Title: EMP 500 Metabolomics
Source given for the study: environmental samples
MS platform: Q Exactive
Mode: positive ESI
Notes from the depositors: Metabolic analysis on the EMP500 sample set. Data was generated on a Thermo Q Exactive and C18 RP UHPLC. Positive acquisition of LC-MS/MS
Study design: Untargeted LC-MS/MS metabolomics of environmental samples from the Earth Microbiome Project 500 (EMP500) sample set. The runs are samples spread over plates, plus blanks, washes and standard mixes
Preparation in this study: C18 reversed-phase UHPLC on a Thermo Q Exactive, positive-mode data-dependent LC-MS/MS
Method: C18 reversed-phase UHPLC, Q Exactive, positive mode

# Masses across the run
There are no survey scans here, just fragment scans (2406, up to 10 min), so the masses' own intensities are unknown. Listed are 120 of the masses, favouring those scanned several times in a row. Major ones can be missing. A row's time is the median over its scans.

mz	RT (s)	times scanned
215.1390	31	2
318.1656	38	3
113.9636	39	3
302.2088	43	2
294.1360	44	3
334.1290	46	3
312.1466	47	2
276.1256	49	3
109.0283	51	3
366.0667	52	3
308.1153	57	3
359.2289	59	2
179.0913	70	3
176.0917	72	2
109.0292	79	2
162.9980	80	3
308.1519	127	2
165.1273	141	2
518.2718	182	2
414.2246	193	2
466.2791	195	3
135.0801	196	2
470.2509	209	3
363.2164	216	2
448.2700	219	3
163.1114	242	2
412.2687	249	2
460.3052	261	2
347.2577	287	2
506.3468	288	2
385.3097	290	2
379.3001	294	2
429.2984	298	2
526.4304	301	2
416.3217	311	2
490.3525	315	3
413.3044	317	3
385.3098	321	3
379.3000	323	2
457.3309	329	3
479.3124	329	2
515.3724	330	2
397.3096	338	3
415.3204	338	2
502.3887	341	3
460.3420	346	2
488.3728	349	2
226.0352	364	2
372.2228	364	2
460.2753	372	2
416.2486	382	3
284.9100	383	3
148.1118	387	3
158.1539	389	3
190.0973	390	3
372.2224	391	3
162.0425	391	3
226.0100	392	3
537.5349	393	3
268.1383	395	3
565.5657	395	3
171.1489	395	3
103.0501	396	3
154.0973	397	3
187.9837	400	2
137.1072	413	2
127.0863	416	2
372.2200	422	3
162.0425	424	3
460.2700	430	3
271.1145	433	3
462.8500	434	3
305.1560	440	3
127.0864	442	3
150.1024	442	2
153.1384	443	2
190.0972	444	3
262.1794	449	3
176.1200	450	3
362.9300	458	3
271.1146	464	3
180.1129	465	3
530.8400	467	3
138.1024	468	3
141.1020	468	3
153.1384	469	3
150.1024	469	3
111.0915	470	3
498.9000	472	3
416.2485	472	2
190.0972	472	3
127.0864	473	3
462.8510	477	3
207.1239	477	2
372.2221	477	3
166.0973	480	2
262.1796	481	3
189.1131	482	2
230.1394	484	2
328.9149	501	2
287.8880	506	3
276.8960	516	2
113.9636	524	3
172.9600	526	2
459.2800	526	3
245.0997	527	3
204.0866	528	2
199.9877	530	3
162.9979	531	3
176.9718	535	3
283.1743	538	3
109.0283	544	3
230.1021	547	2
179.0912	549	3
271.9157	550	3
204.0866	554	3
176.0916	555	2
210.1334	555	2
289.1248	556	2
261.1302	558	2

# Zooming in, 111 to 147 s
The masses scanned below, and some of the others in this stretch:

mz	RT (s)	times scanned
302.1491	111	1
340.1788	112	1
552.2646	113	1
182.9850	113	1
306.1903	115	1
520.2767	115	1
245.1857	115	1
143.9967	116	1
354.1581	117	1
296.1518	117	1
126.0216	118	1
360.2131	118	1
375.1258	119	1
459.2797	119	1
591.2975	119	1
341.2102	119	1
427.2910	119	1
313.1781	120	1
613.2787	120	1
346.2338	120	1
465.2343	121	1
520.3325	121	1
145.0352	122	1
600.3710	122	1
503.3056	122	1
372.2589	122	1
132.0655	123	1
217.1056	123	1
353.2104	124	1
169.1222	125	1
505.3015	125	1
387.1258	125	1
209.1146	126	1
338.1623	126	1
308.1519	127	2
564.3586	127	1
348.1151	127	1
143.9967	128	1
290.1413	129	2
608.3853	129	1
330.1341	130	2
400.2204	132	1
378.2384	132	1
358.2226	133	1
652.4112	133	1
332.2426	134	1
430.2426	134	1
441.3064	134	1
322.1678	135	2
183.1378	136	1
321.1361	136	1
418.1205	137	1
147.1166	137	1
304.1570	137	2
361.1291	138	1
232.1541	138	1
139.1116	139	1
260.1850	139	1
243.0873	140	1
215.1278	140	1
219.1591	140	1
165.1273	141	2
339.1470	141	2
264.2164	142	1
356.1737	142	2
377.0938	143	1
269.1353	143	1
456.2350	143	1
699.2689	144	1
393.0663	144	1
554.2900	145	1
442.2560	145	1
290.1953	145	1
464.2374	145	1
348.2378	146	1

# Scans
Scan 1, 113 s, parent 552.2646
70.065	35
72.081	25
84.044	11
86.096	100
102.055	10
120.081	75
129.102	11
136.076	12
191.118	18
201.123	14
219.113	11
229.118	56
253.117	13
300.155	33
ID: C23H39N5NaO9+; most likely C23H39N5O9 as [M+Na]+. No structure assigned. Another ion of the same compound would help confirm this. Confidence 0.85.
Annotated peaks:
m/z 300.155 C13H22N3O5+
m/z 253.117 C12H17N2O4+
m/z 229.118 C10H17N2O4+
m/z 219.113 C12H15N2O2+
m/z 201.123 C9H17N2O3+
m/z 191.118 C11H15N2O+
m/z 136.076 C8H10NO+
m/z 129.102 C6H13N2O+
m/z 120.081 C8H10N+
m/z 102.055 C4H8NO2+
m/z 86.096 C5H12N+
m/z 84.044 C4H6NO+
m/z 72.081 C4H10N+
m/z 70.065 C4H8N+

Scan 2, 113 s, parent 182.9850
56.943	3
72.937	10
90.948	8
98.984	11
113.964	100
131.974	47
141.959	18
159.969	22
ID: Likely inorganic or metal-containing ion. Confidence 0.80.

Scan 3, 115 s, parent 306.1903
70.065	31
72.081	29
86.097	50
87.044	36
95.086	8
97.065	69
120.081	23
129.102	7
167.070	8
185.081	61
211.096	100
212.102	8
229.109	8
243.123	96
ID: Ion formula probably C14H28NO6+. Confidence 0.63.
Annotated peaks:
m/z 243.123 C12H19O5+
m/z 211.096 C11H15O4+
m/z 167.070 C9H11O3+
m/z 120.081 C8H10N+
m/z 97.065 C6H9O+
m/z 95.086 C7H11+
m/z 87.044 C4H7O2+
m/z 86.097 C5H12N+
m/z 72.081 C4H10N+
m/z 70.065 C4H8N+

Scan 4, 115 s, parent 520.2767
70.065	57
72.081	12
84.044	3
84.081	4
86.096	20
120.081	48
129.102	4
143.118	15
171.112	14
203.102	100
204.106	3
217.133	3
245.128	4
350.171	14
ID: C25H38N5O7+; most likely C25H37N5O7 as [M+H]+. No structure assigned. Confidence 1.00.
Candidates for C25H37N5O7 [M+H]+, with the chance of each:
0.14 CC(N)C(=O)NC(C(=O)NC(Cc1ccccc1)C(=O)N1CCCC1C(=O)NC(CO)C(=O)O)C(C)C (in silico)
0.86 not listed
Annotated peaks:
m/z 350.171 C17H24N3O5+
m/z 245.128 C14H17N2O2+
m/z 203.102 C8H15N2O4+
m/z 171.112 C8H15N2O2+
m/z 143.118 C7H15N2O+
m/z 120.081 C8H10N+
m/z 86.096 C5H12N+
m/z 72.081 C4H10N+
m/z 70.065 C4H8N+

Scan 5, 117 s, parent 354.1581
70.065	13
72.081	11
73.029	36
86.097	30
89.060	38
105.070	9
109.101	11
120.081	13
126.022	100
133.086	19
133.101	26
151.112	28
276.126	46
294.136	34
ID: Formula candidates: C14H28NO7S+, score 0.70. If C14H28NO7S+: fragments: 294.136 C12H24NO5S+, 276.126 C12H22NO4S+, 151.112 C10H15O+, 133.101 C10H13+, 133.086 C6H13O3+, 126.022 C2H8NO3S+, 120.081 C8H10N+, 109.101 C8H13+, 105.070 C8H9+, 89.060 C4H9O2+, 86.097 C5H12N+, 73.029 C3H5O2+, 72.081 C4H10N+, 70.065 C4H8N+.

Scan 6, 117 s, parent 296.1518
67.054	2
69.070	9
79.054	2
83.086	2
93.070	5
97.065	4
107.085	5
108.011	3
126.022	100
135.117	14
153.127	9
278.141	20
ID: C12H26NO5S+; most likely C12H25NO5S as [M+H]+. No structure assigned. Confidence 0.98.
Annotated peaks:
m/z 278.141 C12H24NO4S+ (loss of H2O)
m/z 153.127 C10H17O+
m/z 135.117 C10H15+
m/z 126.022 C2H8NO3S+
m/z 107.085 C8H11+
m/z 97.065 C6H9O+
m/z 93.070 C7H9+
m/z 69.070 C5H9+

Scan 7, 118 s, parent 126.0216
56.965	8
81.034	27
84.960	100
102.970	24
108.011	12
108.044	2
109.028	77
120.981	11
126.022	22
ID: The ion is C2H8NO3S+. Some main peaks are unassigned, so the spectrum may be mixed.

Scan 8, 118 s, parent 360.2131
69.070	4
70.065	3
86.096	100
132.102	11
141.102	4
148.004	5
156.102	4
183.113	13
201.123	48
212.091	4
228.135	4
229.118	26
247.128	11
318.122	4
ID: C16H30N3O6+; most likely C16H29N3O6 as [M+H]+. No structure assigned. Confidence 0.99.
Candidates for C16H29N3O6 [M+H]+, with the chance of each:
0.13 Ile-Asp-Ile, CCC(C)C(N)C(=O)NC(CC(=O)O)C(=O)NC(C(=O)O)C(C)CC
0.08 Leu-Asp-Ile, CCC(C)C(NC(=O)C(CC(=O)O)NC(=O)C(N)CC(C)C)C(=O)O
0.06 Ile-Asp-Leu, CCC(C)C(N)C(=O)NC(CC(=O)O)C(=O)NC(CC(C)C)C(=O)O
0.06 Leu-Asp-Leu, CC(C)CC(N)C(=O)NC(CC(=O)O)C(=O)NC(CC(C)C)C(=O)O
0.67 not listed
Annotated peaks:
m/z 247.128 C10H19N2O5+
m/z 229.118 C10H17N2O4+
m/z 201.123 C9H17N2O3+
m/z 183.113 C9H15N2O2+
m/z 156.102 C8H14NO2+
m/z 132.102 C6H14NO2+
m/z 86.096 C5H12N+
m/z 69.070 C5H9+

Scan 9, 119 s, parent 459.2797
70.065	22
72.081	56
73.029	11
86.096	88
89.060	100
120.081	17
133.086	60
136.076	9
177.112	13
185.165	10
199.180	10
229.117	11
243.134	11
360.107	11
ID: By mass alone: 136.076 C8H10NO+, 133.086 C6H13O3+, 120.081 C8H10N+, 89.060 C4H9O2+, 86.096 C5H12N+, 73.029 C3H5O2+, 72.081 C4H10N+, 70.065 C4H8N+.

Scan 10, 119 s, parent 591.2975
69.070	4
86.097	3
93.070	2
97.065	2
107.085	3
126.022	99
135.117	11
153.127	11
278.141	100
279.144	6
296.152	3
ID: Comes out with scan 6, and the two masses fit one molecule, C12H25NO5S, as [M+H]+ there and [2M+H]+ here. That would make the ion C24H51N2O10S2+.
Annotated peaks:
m/z 278.141 C12H24NO4S+
m/z 153.127 C10H17O+
m/z 135.117 C10H15+
m/z 126.022 C2H8NO3S+
m/z 69.070 C5H9+

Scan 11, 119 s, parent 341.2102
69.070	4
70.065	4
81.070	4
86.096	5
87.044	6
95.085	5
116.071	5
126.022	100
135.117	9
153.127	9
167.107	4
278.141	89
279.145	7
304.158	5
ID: Ion formula probably C14H33N2O5S+. Confidence 0.68.
Annotated peaks:
m/z 278.141 C12H24NO4S+
m/z 153.127 C10H17O+
m/z 135.117 C10H15+
m/z 126.022 C2H8NO3S+
m/z 116.071 C5H10NO2+
m/z 95.085 C7H11+
m/z 87.044 C4H7O2+
m/z 86.096 C5H12N+
m/z 70.065 C4H8N+
m/z 69.070 C5H9+

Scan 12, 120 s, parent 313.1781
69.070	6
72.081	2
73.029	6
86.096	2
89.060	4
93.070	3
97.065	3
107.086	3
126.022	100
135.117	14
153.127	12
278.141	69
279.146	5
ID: Appears at about the same time as scan 6, and the two masses fit one molecule, C12H25NO5S, as [M+H]+ there and [M+NH4]+ here. The ion is then C12H29N2O5S+.
Annotated peaks:
m/z 278.141 C12H24NO4S+ (loss of H2O + NH3)
m/z 153.127 C10H17O+
m/z 135.117 C10H15+
m/z 126.022 C2H8NO3S+
m/z 73.029 C3H5O2+
m/z 69.070 C5H9+

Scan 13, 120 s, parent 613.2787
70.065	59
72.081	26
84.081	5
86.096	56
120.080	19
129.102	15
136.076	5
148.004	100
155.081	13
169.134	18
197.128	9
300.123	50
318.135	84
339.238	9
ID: Comes out with scan 6, and the two masses fit one molecule, C12H25NO5S, as [M+H]+ there and [2M+Na]+ here. The ion is then C24H50N2NaO10S2+.
Annotated peaks:
m/z 339.238 C16H35O7+
m/z 197.128 C10H17N2O2+
m/z 169.134 C9H17N2O+
m/z 155.081 C7H11N2O2+
m/z 136.076 C8H10NO+
m/z 129.102 C6H13N2O+
m/z 120.080 C8H10N+
m/z 86.096 C5H12N+
m/z 84.081 C5H10N+
m/z 72.081 C4H10N+
m/z 70.065 C4H8N+

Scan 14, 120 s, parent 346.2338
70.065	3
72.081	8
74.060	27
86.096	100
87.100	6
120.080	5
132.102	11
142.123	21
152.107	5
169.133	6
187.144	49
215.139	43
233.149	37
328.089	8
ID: C16H32N3O5+; most likely C16H31N3O5 as [M+H]+. No structure assigned. Confidence 0.97.
Candidates for C16H31N3O5 [M+H]+, with the chance of each:
0.13 Thr-Ile-Ile, CCC(C)C(NC(=O)C(NC(=O)C(N)C(C)O)C(C)CC)C(=O)O
0.07 Thr-Ile-Leu, CCC(C)C(NC(=O)C(N)C(C)O)C(=O)NC(CC(C)C)C(=O)O
0.05 Thr-Leu-Ile, CCC(C)C(NC(=O)C(CC(C)C)NC(=O)C(N)C(C)O)C(=O)O
0.75 not listed
Annotated peaks:
m/z 233.149 C10H21N2O4+
m/z 215.139 C10H19N2O3+
m/z 187.144 C9H19N2O2+
m/z 169.133 C9H17N2O+
m/z 152.107 C9H14NO+
m/z 142.123 C8H16NO+
m/z 132.102 C6H14NO2+
m/z 120.080 C8H10N+
m/z 86.096 C5H12N+
m/z 74.060 C3H8NO+
m/z 72.081 C4H10N+

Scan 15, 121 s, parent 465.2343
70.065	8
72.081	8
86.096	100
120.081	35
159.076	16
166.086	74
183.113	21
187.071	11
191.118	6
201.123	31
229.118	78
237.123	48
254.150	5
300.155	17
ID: C22H33N4O7+; most likely C22H32N4O7 as [M+H]+. No structure assigned. Confidence 0.99.
Candidates for C22H32N4O7 [M+H]+, with the chance of each:
0.15 CC(C)CC(N)C(=O)NC(CC(=O)O)C(=O)NC(C)C(=O)NC(Cc1ccccc1)C(=O)O (in silico)
0.85 not listed
Annotated peaks:
m/z 300.155 C13H22N3O5+
m/z 254.150 C12H20N3O3+
m/z 237.123 C12H17N2O3+
m/z 229.118 C10H17N2O4+
m/z 201.123 C9H17N2O3+
m/z 191.118 C11H15N2O+
m/z 187.071 C7H11N2O4+
m/z 183.113 C9H15N2O2+
m/z 166.086 C9H12NO2+
m/z 159.076 C6H11N2O3+
m/z 120.081 C8H10N+
m/z 86.096 C5H12N+
m/z 72.081 C4H10N+
m/z 70.065 C4H8N+

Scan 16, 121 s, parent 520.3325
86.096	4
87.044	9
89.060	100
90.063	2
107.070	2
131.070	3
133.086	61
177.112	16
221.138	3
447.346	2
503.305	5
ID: Putatively undecaethylene glycol (C22H46O12, [M+NH4]+): OCCOCCOCCOCCOCCOCCOCCOCCOCCOCCOCCO.
Annotated peaks:
m/z 503.305 C22H47O12+ (loss of NH3)
m/z 221.138 C10H21O5+ from *CCOCCOCCOCCOCCO
m/z 177.112 C8H17O4+ from *CCOCCOCCOCCO
m/z 133.086 C6H13O3+ from *CCOCCOCCO
m/z 131.070 C6H11O3+
m/z 89.060 C4H9O2+ from *CCOCCO
m/z 87.044 C4H7O2+

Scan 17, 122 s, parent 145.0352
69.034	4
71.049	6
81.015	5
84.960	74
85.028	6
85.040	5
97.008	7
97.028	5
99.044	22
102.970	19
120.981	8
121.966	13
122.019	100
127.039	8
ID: By mass alone: 99.044 C5H7O2+, 85.028 C4H5O2+.

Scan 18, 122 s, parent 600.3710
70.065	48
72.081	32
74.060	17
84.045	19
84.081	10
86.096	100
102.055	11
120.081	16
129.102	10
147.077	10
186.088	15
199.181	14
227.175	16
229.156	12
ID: By mass alone: 147.077 C5H11N2O3+, 129.102 C6H13N2O+, 120.081 C8H10N+, 102.055 C4H8NO2+, 86.096 C5H12N+, 84.081 C5H10N+, 84.045 C4H6NO+, 74.060 C3H8NO+, 72.081 C4H10N+, 70.065 C4H8N+.

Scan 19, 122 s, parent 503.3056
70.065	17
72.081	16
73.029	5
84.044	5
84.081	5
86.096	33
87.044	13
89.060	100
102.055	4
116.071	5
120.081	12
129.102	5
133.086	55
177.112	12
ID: Elutes with scan 16, and together they fit one molecule, C22H46O12, as [M+NH4]+ there and [M+H]+ here. From this scan alone: By mass alone: 133.086 C6H13O3+, 120.081 C8H10N+, 116.071 C5H10NO2+, 89.060 C4H9O2+, 87.044 C4H7O2+, 86.096 C5H12N+, 84.044 C4H6NO+, 73.029 C3H5O2+, 72.081 C4H10N+, 70.065 C4H8N+.

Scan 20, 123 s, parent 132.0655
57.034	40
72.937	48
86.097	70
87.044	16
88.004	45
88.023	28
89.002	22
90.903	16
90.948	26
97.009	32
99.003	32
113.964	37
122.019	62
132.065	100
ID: Ion formula probably C5H10NO3+. The call may need more than this one scan. Some main peaks are unassigned, so the spectrum may be mixed.

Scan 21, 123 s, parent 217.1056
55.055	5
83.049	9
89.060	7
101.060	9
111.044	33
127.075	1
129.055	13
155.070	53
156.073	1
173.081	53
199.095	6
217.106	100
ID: [M+H]+ of C10H16O5; best candidate, uncertain: Lactone G (AA-DEG), O=C1CCCCC(=O)OCCOCCO1. Confidence 0.62.
Candidates for C10H16O5 [M+H]+, with the chance of each:
0.62 Lactone G (AA-DEG), O=C1CCCCC(=O)OCCOCCO1
0.38 not listed
Annotated peaks:
m/z 217.106 C10H17O5+ (precursor)
m/z 173.081 C8H13O4+ (loss of C2H4O)
m/z 155.070 C8H11O3+ (loss of C2H6O2)
m/z 129.055 C6H9O3+ (loss of C4H8O2)
m/z 111.044 C6H7O2+
m/z 101.060 C5H9O2+
m/z 89.060 C4H9O2+
m/z 83.049 C5H7O+
m/z 55.055 C4H7+

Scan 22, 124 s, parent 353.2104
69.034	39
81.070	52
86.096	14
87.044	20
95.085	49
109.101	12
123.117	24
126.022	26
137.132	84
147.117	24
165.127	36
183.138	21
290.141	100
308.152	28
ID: Precursor loses C2H7N to 308.152. By mass alone: 165.127 C11H17O+, 147.117 C11H15+, 137.132 C10H17+, 123.117 C9H15+, 109.101 C8H13+, 95.085 C7H11+, 87.044 C4H7O2+, 86.096 C5H12N+, 81.070 C6H9+, 69.034 C4H5O+.

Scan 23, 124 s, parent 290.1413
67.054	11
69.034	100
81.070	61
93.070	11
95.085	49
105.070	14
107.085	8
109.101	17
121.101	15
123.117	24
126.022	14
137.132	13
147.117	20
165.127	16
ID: C13H24NO4S+; most likely C13H23NO4S as [M+H]+. No structure assigned. Confidence 0.85.
Annotated peaks:
m/z 165.127 C11H17O+
m/z 147.117 C11H15+
m/z 137.132 C10H17+
m/z 126.022 C2H8NO3S+
m/z 123.117 C9H15+
m/z 121.101 C9H13+
m/z 109.101 C8H13+
m/z 107.085 C8H11+
m/z 105.070 C8H9+
m/z 95.085 C7H11+
m/z 93.070 C7H9+
m/z 81.070 C6H9+
m/z 69.034 C4H5O+
m/z 67.054 C5H7+

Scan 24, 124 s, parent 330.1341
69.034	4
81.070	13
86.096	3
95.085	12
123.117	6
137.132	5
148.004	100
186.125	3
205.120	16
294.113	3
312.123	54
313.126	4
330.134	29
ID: C13H25NNaO5S+; most likely C13H25NO5S as [M+Na]+. No structure assigned. Confidence 0.97.
Annotated peaks:
m/z 330.134 C13H25NNaO5S+ (precursor)
m/z 312.123 C13H23NNaO4S+ (loss of H2O)
m/z 205.120 C11H18NaO2+
m/z 137.132 C10H17+
m/z 123.117 C9H15+
m/z 95.085 C7H11+
m/z 81.070 C6H9+

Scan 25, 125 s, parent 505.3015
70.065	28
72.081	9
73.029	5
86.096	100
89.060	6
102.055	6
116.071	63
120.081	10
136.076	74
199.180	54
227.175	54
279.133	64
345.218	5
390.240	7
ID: C26H41N4O6+; most likely C26H40N4O6 as [M+H]+. No structure assigned. Confidence 0.99.
Annotated peaks:
m/z 345.218 C20H29N2O3+
m/z 279.133 C14H19N2O4+
m/z 227.175 C12H23N2O2+
m/z 199.180 C11H23N2O+
m/z 136.076 C8H10NO+
m/z 120.081 C8H10N+
m/z 116.071 C5H10NO2+
m/z 102.055 C4H8NO2+
m/z 86.096 C5H12N+
m/z 73.029 C3H5O2+
m/z 72.081 C4H10N+
m/z 70.065 C4H8N+

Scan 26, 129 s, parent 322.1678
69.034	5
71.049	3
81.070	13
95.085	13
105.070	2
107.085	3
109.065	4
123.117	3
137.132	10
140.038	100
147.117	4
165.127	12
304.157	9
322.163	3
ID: C14H28NO5S+; most likely C14H27NO5S as [M+H]+. No structure assigned. Confidence 0.90.
Annotated peaks:
m/z 304.157 C14H26NO4S+ (loss of H2O)
m/z 165.127 C11H17O+
m/z 147.117 C11H15+
m/z 140.038 C3H10NO3S+
m/z 137.132 C10H17+
m/z 109.065 C7H9O+
m/z 95.085 C7H11+
m/z 81.070 C6H9+
m/z 69.034 C4H5O+

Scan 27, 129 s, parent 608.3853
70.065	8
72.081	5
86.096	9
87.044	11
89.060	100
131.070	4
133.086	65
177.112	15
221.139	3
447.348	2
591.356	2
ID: The ion is C26H58NO14+. Confidence 0.99.
Annotated peaks:
m/z 177.112 C8H17O4+
m/z 133.086 C6H13O3+
m/z 89.060 C4H9O2+
m/z 87.044 C4H7O2+

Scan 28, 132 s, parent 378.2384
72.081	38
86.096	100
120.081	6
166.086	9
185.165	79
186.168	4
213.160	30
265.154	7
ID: C20H32N3O4+; most likely C20H31N3O4 as [M+H]+. No structure assigned. Confidence 1.00. Class: Polypeptides.
Candidates for C20H31N3O4 [M+H]+, with the chance of each:
0.44 Ile-Val-Phe, CCC(C)C(N)C(=O)NC(C(=O)NC(Cc1ccccc1)C(=O)O)C(C)C
0.04 Leu-Val-Phe, CC(C)CC(N)C(=O)NC(C(=O)NC(Cc1ccccc1)C(=O)O)C(C)C
0.03 Val-Ile-Phe, CCC(C)C(NC(=O)C(N)C(C)C)C(=O)NC(Cc1ccccc1)C(=O)O
0.49 not listed
Annotated peaks:
m/z 265.154 C14H21N2O3+
m/z 213.160 C11H21N2O2+
m/z 185.165 C10H21N2O+
m/z 166.086 C9H12NO2+
m/z 120.081 C8H10N+
m/z 86.096 C5H12N+
m/z 72.081 C4H10N+

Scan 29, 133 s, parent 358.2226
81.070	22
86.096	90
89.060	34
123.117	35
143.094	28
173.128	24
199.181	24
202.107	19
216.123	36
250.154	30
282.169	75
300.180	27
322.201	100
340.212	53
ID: C18H32NO6+; most likely C18H31NO6 as [M+H]+. No structure assigned. Confidence 0.80.
Annotated peaks:
m/z 340.212 C18H30NO5+ (loss of H2O)
m/z 322.201 C18H28NO4+ (loss of 2 H2O)
m/z 300.180 C15H26NO5+ (loss of C3H6O)
m/z 282.169 C15H24NO4+ (loss of C3H8O2)
m/z 216.123 C10H18NO4+
m/z 202.107 C9H16NO4+
m/z 123.117 C9H15+
m/z 89.060 C4H9O2+
m/z 86.096 C5H12N+
m/z 81.070 C6H9+

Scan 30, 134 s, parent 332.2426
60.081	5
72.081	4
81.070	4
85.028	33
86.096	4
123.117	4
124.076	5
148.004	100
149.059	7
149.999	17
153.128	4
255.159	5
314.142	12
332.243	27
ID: The ion is C17H34NO5+. This scan alone may not settle the call.

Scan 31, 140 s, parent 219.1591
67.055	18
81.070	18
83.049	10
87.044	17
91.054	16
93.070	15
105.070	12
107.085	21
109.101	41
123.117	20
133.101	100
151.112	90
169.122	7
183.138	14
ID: The ion is C11H23O4+. Confidence 1.00.
Annotated peaks:
m/z 183.138 C11H19O2+ (loss of 2 H2O)
m/z 169.122 C10H17O2+
m/z 151.112 C10H15O+
m/z 133.101 C10H13+
m/z 123.117 C9H15+
m/z 109.101 C8H13+
m/z 107.085 C8H11+
m/z 105.070 C8H9+
m/z 93.070 C7H9+
m/z 91.054 C7H7+
m/z 87.044 C4H7O2+
m/z 83.049 C5H7O+
m/z 81.070 C6H9+
m/z 67.055 C5H7+

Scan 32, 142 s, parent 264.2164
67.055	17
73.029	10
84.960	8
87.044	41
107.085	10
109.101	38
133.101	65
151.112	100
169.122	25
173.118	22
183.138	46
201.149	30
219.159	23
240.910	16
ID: Ion formula probably C13H30NO4+. Confidence 0.73.
Annotated peaks:
m/z 219.159 C11H23O4+ (loss of C2H7N)
m/z 201.149 C11H21O3+
m/z 183.138 C11H19O2+
m/z 169.122 C10H17O2+
m/z 151.112 C10H15O+
m/z 133.101 C10H13+
m/z 109.101 C8H13+
m/z 107.085 C8H11+
m/z 87.044 C4H7O2+
m/z 73.029 C3H5O2+
m/z 67.055 C5H7+

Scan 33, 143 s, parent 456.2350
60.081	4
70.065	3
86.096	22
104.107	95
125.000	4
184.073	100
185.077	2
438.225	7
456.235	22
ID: C19H39NO9P+; most likely C19H38NO9P as [M+H]+. No structure assigned. Confidence 0.91. Class: Glycerophospholipids.
Candidates for C19H38NO9P [M+H]+, with the chance of each:
0.13 CCOC(=O)CCCCCCCC(=O)OCC(O)COP(=O)([O-])OCC[N+](C)(C)C (in silico)
0.87 not listed
Annotated peaks:
m/z 456.235 C19H39NO9P+ (precursor)
m/z 438.225 C19H37NO8P+ (loss of H2O)
m/z 184.073 C5H15NO4P+
m/z 125.000 C2H6O4P+
m/z 104.107 C5H14NO+
m/z 86.096 C5H12N+

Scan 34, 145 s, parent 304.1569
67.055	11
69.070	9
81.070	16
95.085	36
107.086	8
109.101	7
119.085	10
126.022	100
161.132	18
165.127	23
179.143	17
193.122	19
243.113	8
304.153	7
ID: This mass peaks at the same time as that of scan 26, and together they fit one molecule, C14H27NO5S, as [M+H]+ there and [M+H-H2O]+ here. So this ion is probably C14H26NO4S+.
Annotated peaks:
m/z 179.143 C12H19O+
m/z 161.132 C12H17+
m/z 126.022 C2H8NO3S+
m/z 119.085 C9H11+
m/z 109.101 C8H13+
m/z 107.086 C8H11+
m/z 95.085 C7H11+
m/z 81.070 C6H9+
m/z 69.070 C5H9+
m/z 67.055 C5H7+

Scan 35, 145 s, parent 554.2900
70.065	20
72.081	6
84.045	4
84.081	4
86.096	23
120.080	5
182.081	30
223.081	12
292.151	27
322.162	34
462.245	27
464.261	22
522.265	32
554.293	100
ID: C26H45NNaO10+; most likely C26H45NO10 as [M+Na]+. No structure assigned. Confidence 0.95.
Annotated peaks:
m/z 554.293 C26H45NNaO10+ (precursor)
m/z 522.265 C25H41NNaO9+ (loss of CH4O)
m/z 464.261 C23H39NNaO7+ (loss of C3H6O3)
m/z 462.245 C23H37NNaO7+ (loss of C3H8O3)
m/z 322.162 C15H25NNaO5+
m/z 292.151 C14H23NNaO4+
m/z 223.081 C8H15O7+
m/z 182.081 C9H12NO3+
m/z 120.080 C8H10N+
m/z 86.096 C5H12N+
m/z 84.081 C5H10N+
m/z 84.045 C4H6NO+
m/z 72.081 C4H10N+
m/z 70.065 C4H8N+

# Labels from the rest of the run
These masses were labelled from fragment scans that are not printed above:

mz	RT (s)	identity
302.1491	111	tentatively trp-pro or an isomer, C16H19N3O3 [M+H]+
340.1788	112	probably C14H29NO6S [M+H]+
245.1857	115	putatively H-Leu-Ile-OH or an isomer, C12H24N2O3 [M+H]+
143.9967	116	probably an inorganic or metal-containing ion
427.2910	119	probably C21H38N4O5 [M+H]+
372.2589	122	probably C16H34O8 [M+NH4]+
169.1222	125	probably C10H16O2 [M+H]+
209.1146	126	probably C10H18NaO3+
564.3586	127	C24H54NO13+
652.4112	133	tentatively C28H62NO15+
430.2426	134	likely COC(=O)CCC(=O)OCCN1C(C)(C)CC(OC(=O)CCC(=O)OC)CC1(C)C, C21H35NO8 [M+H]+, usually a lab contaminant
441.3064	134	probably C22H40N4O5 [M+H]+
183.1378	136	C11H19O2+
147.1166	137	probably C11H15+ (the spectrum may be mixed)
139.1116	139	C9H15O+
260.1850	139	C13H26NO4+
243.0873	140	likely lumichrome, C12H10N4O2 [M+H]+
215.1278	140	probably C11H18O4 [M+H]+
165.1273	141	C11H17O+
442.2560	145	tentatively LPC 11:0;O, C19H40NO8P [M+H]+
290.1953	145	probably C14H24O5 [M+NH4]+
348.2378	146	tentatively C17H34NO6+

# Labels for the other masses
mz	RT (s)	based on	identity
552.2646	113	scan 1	probably C23H39N5O9 [M+Na]+
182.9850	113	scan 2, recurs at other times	probably an inorganic or metal-containing ion (perhaps background, or a peak's tail)
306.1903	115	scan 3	tentatively C14H28NO6+
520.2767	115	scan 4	probably C25H37N5O7 [M+H]+
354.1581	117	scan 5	unassigned
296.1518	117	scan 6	probably C12H25NO5S [M+H]+
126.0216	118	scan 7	probably C2H8NO3S+ (the spectrum may be mixed)
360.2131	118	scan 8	probably C16H29N3O6 [M+H]+
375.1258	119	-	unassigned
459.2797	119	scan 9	unassigned
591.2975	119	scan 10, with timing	probably [2M+H]+ of the molecule that gives 296.1518 (C12H25NO5S)
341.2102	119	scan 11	tentatively C14H33N2O5S+
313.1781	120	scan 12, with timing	probably [M+NH4]+ of the molecule that gives 296.1518 (C12H25NO5S)
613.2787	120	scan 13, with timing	probably [2M+Na]+ of the molecule that gives 296.1518 (C12H25NO5S)
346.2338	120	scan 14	probably C16H31N3O5 [M+H]+
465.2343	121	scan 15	probably C22H32N4O7 [M+H]+
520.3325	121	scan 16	putatively undecaethylene glycol, C22H46O12 [M+NH4]+, usually a lab contaminant
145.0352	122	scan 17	unassigned
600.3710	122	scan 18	unassigned
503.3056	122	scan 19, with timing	probably [M+H]+ of the molecule that gives 520.3325 (putatively undecaethylene glycol), usually a lab contaminant
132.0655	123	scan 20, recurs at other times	tentatively C5H10NO3+ (the spectrum may be mixed) (perhaps background, or a peak's tail)
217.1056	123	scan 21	tentatively Lactone G (AA-DEG), C10H16O5 [M+H]+, usually a lab contaminant
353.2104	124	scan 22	unassigned
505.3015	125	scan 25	probably C26H40N4O6 [M+H]+
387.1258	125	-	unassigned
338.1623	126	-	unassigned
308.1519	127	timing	probably [M+H]+ of the molecule that gives 330.1341 (C13H25NO5S)
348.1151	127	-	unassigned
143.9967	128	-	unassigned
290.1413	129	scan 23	probably C13H23NO4S [M+H]+
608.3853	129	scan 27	C26H58NO14+
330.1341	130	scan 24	probably C13H25NO5S [M+Na]+
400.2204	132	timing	probably [M+Na]+ of the molecule that gives 378.2384 (C20H31N3O4)
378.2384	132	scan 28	probably C20H31N3O4 [M+H]+
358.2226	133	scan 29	probably C18H31NO6 [M+H]+
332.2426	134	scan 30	probably C17H34NO5+
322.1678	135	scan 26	probably C14H27NO5S [M+H]+
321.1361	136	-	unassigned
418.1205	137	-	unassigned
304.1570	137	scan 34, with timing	probably [M+H-H2O]+ of the molecule that gives 322.1678 (C14H27NO5S)
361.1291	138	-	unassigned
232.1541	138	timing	probably [M+NH4]+ of the molecule that gives 215.1278 (C11H18O4)
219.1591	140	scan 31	C11H23O4+
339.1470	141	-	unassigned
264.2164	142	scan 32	tentatively C13H30NO4+
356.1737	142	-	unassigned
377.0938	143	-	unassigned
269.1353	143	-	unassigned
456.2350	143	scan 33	probably C19H38NO9P [M+H]+
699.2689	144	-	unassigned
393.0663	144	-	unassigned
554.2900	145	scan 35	probably C26H45NO10 [M+Na]+
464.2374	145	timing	probably [M+Na]+ of the molecule that gives 442.2560 (tentatively LPC 11:0;O)

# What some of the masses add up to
- At 117 s, 4 masses probably come from one molecule, C12H25NO5S: 296.1518 [M+H]+, 313.1781 [M+NH4]+, 591.2975 [2M+H]+ and 613.2787 [2M+Na]+.
- At 121 s, 2 masses probably come from one molecule, putatively undecaethylene glycol (C22H46O12), usually a lab contaminant: 520.3325 [M+NH4]+ and 503.3056 [M+H]+.
- At 130 s, 2 masses probably come from one molecule, C13H25NO5S: 330.1341 [M+Na]+ and 308.1519 [M+H]+.
- At 132 s, 2 masses probably come from one molecule, C20H31N3O4: 378.2384 [M+H]+ and 400.2204 [M+Na]+.
- At 135 s, 2 masses probably come from one molecule, C14H27NO5S: 322.1678 [M+H]+ and 304.1570 [M+H-H2O]+.
- At 140 s, 2 masses probably come from one molecule, C11H18O4: 215.1278 [M+H]+ and 232.1541 [M+NH4]+.
- At 145 s, 2 masses probably come from one molecule, tentatively LPC 11:0;O (C19H40NO8P): 442.2560 [M+H]+ and 464.2374 [M+Na]+.